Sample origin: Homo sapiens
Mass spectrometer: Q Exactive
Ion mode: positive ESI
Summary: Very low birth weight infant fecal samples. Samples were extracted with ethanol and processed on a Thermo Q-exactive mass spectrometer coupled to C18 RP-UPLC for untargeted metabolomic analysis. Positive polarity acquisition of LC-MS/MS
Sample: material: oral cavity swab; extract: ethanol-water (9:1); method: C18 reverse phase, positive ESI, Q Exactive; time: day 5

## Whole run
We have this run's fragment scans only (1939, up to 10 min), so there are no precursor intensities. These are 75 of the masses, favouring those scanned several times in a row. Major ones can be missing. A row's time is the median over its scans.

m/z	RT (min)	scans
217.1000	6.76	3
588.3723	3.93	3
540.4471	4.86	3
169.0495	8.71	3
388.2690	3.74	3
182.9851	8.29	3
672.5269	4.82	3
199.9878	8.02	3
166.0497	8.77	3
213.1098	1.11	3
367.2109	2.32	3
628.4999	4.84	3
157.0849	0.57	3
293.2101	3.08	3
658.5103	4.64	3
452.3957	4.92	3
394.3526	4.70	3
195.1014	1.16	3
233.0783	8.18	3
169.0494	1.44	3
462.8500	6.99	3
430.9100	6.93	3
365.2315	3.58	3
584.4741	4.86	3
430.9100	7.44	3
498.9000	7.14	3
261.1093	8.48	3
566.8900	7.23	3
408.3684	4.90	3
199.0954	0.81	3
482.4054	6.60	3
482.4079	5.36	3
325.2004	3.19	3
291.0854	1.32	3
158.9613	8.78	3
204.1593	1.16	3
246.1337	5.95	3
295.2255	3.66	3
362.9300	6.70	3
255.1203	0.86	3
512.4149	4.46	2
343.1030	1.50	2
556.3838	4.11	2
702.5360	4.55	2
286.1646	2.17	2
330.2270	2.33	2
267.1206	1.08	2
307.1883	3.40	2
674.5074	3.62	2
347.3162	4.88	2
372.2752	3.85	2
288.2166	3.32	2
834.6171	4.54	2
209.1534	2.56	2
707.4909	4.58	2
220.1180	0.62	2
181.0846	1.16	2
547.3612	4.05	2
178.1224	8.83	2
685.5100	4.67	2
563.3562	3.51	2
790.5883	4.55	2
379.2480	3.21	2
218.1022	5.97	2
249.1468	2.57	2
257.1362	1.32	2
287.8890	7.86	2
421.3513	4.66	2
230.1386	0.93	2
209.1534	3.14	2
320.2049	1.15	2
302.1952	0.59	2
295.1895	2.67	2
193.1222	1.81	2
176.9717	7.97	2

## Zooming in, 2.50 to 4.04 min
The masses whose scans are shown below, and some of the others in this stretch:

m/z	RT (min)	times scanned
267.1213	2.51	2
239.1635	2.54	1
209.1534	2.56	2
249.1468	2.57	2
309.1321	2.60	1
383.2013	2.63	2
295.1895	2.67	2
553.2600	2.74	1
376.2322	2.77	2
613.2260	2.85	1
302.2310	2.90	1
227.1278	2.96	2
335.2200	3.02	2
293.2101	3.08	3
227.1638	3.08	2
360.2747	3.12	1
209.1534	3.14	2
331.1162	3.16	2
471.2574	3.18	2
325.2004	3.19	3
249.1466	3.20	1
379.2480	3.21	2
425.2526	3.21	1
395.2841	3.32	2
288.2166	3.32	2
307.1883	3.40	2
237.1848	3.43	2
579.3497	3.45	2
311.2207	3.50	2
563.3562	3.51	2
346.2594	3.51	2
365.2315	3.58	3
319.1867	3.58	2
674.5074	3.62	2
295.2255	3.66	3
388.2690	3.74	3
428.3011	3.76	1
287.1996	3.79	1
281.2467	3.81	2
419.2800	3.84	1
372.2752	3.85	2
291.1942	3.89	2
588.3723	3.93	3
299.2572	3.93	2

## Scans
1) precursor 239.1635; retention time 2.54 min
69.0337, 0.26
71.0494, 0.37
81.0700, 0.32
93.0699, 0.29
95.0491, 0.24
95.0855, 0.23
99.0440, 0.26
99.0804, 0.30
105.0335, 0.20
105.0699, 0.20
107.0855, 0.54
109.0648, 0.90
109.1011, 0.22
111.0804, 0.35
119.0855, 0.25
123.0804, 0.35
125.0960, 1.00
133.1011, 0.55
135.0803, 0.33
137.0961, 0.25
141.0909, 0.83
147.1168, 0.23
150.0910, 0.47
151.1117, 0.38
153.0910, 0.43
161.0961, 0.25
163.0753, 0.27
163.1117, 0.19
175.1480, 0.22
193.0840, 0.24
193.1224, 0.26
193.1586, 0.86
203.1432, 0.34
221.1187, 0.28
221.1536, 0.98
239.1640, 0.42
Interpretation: Ion C14H23O3+, likely [M+H]+ of C14H22O3; structure open. (p = 0.92)

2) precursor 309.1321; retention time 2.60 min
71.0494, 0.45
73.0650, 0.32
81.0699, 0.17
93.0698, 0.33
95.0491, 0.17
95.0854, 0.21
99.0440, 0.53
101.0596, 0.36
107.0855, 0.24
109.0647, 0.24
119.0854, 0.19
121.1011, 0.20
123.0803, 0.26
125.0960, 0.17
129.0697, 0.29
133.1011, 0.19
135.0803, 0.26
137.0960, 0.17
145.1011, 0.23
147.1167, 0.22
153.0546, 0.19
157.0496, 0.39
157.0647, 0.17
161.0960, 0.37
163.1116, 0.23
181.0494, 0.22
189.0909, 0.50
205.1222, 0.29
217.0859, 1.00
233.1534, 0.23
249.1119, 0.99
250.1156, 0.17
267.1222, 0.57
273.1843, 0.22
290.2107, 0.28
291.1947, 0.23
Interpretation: Best ion formula, uncertain: C14H22NaO6+. This ion alone may not settle the call. (p = 0.53)

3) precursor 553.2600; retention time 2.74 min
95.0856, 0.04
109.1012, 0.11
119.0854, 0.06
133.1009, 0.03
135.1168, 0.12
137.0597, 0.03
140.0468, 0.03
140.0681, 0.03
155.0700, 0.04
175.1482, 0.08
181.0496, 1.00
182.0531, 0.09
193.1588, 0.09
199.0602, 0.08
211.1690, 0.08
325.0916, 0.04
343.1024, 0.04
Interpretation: Ion C28H41O11+, likely [M+H]+ of C28H40O11; structure open. (p = 0.90). Class: Tannins.
Chance of each structure for C28H40O11 [M+H]+:
- 13% COc1cc(C(=O)OCC2OC(OC(C)CCC3C(C)=CC(=O)CC3(C)C)C(O)C(O)C2O)cc(OC)c1O (in silico)
- 87% not listed

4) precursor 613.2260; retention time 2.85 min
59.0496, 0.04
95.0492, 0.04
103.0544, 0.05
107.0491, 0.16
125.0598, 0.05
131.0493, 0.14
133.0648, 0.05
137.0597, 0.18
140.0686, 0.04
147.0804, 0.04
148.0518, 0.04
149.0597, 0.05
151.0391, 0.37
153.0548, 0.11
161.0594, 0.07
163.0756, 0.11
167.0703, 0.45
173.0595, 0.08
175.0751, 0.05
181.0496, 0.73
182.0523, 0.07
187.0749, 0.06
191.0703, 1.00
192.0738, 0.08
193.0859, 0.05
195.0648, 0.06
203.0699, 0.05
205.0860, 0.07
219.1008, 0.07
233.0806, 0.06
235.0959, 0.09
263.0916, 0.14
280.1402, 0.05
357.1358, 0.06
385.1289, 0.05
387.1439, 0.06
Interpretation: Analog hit: HDPP-syringaresinol | COc1cc(C(=O)C(CO)Oc2c(OC)cc(C3OCC4C(c5cc(OC)c(O)c(OC)c5)OCC34)cc2OC)cc(OC)c1O | [M+H]+ | delta -30.0106 | -CH2O. (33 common, 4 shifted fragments) Ion C32H37O12+, neutral C32H36O12. The formula is firmer than the structure.

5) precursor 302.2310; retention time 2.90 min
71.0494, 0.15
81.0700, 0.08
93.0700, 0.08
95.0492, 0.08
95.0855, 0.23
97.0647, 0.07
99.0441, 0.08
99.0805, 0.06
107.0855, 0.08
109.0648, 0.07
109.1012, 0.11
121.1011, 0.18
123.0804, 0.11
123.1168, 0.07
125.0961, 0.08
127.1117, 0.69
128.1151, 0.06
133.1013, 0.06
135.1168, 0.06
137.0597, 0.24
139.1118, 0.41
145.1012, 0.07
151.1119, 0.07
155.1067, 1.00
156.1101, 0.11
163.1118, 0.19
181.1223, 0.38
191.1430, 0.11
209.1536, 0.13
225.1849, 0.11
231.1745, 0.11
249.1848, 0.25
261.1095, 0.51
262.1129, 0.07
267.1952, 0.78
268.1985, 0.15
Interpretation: Ion C16H32NO4+, likely [M+NH4]+ of C16H28O4; structure open. (p = 0.97)

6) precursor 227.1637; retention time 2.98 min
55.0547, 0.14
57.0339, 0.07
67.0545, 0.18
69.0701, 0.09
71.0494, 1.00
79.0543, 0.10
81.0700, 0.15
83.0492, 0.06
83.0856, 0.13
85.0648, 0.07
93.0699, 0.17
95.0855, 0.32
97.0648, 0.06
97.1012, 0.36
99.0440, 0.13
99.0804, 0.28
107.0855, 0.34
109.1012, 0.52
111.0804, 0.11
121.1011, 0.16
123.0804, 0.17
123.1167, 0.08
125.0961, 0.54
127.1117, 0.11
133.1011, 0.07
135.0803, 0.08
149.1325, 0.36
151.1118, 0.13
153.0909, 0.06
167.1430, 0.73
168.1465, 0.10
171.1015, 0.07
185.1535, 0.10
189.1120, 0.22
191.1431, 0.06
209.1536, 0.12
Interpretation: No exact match. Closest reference: Jasmonic acid, CCC=CCC1C(=O)CCC1CC(=O)O ([M+H]+ 211.1329), shifted by +16.0313 (+CH4). 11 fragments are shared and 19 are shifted. So [M+H]+ of C13H22O3. The link is tentative.

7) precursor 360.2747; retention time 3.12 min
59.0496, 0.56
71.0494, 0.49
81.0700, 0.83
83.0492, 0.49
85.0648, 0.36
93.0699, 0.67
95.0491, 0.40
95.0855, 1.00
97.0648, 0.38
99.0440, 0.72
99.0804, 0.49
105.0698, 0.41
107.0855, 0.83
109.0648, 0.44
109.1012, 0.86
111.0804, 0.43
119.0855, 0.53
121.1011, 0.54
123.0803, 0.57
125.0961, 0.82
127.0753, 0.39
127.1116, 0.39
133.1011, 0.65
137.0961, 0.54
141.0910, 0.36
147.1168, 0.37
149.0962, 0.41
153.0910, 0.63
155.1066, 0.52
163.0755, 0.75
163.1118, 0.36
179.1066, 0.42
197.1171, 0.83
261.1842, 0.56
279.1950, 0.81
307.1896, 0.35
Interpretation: Ion C19H38NO5+, likely [M+NH4]+ of C19H34O5; structure open. (p = 0.95)

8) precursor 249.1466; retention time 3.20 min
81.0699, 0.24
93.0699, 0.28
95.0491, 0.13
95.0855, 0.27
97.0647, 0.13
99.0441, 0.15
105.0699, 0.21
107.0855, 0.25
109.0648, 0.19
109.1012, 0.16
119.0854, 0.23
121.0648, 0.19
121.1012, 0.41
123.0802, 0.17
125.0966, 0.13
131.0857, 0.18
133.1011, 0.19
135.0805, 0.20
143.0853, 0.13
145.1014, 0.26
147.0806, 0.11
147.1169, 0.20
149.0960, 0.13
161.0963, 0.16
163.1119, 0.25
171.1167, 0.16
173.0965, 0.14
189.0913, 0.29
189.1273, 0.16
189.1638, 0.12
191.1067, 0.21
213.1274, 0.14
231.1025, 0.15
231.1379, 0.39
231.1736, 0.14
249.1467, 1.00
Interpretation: Ion formula C13H22NaO3+; adduct and structure open. This ion alone may not settle the call. (p = 0.96)

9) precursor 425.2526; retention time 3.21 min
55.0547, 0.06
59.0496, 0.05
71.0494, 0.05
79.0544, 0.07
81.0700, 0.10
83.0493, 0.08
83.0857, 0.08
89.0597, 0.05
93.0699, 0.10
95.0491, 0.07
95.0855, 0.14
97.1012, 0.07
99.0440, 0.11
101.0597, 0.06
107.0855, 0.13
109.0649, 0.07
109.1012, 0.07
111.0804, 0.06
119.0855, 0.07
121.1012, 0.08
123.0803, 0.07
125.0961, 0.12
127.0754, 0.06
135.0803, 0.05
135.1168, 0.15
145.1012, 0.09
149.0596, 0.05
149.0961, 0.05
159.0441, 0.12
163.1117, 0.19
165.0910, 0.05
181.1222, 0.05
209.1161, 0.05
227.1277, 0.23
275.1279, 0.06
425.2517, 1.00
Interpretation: Best ion formula, uncertain: C23H37O7+. (p = 0.81)

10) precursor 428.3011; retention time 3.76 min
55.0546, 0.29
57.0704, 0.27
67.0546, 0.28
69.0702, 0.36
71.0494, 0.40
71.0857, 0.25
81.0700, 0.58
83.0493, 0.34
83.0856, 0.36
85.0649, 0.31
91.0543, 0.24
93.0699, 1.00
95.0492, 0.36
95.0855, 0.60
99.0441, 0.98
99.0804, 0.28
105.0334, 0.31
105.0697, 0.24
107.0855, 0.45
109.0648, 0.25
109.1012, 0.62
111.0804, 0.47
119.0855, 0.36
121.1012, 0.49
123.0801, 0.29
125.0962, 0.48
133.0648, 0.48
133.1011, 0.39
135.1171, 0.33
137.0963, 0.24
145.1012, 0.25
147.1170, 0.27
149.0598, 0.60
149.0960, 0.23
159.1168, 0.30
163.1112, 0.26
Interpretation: Ion formula C23H42NO6+; adduct and structure open. (p = 0.96)

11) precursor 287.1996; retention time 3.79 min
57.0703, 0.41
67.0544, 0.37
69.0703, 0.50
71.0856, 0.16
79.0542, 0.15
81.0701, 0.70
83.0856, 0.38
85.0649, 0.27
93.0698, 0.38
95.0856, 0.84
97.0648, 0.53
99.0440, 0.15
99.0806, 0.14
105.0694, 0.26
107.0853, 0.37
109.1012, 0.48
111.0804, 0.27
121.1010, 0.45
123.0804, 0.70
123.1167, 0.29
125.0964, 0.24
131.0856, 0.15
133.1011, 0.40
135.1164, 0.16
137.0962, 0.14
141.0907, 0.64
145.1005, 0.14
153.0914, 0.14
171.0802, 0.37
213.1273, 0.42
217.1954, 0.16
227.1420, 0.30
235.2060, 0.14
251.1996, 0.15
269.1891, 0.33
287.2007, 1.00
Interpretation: Ion formula C19H27O2+; adduct and structure open. (p = 0.98)

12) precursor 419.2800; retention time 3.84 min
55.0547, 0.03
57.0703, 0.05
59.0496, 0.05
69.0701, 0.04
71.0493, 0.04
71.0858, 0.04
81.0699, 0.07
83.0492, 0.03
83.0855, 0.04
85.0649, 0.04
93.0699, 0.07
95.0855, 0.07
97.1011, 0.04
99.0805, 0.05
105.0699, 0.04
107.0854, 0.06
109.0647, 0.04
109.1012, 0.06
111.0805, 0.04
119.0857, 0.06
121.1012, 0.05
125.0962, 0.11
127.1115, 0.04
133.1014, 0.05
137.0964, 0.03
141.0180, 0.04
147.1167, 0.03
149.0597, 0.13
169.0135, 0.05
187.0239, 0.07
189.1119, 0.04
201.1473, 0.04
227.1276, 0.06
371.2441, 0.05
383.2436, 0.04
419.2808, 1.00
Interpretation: Ion formula C25H39O5+; adduct and structure open. (p = 0.96)

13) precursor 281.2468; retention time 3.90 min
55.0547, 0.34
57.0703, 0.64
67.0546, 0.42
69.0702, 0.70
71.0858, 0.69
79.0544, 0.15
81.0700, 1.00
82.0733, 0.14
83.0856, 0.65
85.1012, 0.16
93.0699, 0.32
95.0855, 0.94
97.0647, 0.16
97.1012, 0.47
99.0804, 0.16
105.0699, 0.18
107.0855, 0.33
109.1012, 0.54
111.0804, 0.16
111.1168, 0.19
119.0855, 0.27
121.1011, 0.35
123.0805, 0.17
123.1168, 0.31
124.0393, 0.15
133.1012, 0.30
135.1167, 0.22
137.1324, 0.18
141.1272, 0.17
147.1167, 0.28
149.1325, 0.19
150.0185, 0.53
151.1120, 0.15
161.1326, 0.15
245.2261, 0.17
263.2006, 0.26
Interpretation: Ion formula C18H33O2+; adduct and structure open. (p = 1.00) Class: Fatty Acyls.

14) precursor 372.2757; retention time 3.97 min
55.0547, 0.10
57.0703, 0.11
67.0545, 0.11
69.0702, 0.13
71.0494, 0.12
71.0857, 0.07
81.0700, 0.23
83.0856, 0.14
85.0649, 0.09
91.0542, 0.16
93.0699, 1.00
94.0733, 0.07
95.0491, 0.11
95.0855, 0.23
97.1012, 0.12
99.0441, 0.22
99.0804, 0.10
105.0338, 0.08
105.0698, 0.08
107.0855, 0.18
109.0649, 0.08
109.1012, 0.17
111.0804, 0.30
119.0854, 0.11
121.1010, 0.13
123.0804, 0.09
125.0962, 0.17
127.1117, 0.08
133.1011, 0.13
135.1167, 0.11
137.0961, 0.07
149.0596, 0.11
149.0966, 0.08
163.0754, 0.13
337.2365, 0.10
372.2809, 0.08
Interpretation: Level 3: related to the [M+NH4]+ ion of 14-hydroxy-14-(hydroxymethyl)-5,9-dimethyltetracyclo[11.2.1.0,.0,]hexadecane-5-carboxylic acid, CC1(C(=O)O)CCCC2(C)C3CCC4CC3(CCC12)CC4(O)CO, with +H2O (+18.0106 Da). (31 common, 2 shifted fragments) Ion formula C20H38NO5+. The scaffold is a hypothesis.

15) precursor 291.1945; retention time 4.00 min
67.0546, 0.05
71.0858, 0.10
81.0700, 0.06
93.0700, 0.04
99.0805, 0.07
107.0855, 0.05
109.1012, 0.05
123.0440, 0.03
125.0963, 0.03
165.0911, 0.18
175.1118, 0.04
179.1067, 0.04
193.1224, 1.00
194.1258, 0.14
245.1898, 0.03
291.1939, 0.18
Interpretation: Ion formula C18H27O3+; adduct and structure open. (p = 0.99)

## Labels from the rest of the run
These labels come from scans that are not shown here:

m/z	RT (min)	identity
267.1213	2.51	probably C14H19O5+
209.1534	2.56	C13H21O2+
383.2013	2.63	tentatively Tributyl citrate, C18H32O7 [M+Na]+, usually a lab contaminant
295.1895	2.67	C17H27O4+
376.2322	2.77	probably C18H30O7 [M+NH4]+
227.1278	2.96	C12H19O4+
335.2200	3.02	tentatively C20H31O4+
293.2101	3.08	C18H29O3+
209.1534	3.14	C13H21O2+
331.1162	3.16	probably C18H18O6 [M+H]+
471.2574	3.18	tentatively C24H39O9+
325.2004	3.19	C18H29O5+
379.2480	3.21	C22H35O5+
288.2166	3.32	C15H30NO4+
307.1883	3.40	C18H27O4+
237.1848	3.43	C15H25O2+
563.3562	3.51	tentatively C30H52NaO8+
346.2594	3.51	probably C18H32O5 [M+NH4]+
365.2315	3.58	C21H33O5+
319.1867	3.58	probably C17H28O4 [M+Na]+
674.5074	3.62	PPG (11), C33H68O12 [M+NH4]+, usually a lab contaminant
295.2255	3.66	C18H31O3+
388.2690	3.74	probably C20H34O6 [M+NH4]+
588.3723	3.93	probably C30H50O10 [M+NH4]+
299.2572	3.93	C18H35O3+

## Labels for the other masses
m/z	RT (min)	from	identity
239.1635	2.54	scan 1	probably C14H22O3 [M+H]+
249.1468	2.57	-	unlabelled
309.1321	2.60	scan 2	tentatively C14H22NaO6+
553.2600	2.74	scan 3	probably C28H40O11 [M+H]+
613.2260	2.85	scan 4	probably C32H36O12 [M+H]+
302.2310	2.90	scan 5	probably C16H28O4 [M+NH4]+
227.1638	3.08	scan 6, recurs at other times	probably C13H22O3 [M+H]+ (perhaps background, or a peak's tail)
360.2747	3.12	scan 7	probably C19H34O5 [M+NH4]+
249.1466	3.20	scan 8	probably C13H22NaO3+
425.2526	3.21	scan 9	tentatively C23H37O7+
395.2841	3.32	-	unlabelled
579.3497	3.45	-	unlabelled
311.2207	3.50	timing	probably [M+H-H2O]+ of the molecule that gives 346.2594 (C18H32O5)
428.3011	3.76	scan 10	C23H42NO6+
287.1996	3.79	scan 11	C19H27O2+
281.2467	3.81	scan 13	C18H33O2+
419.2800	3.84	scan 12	C25H39O5+
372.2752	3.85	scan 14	C20H38NO5+
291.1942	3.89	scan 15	C18H27O3+

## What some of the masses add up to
- At 3.51 min, 2 masses probably come from one molecule, C18H32O5: 346.2594 [M+NH4]+ and 311.2207 [M+H-H2O]+.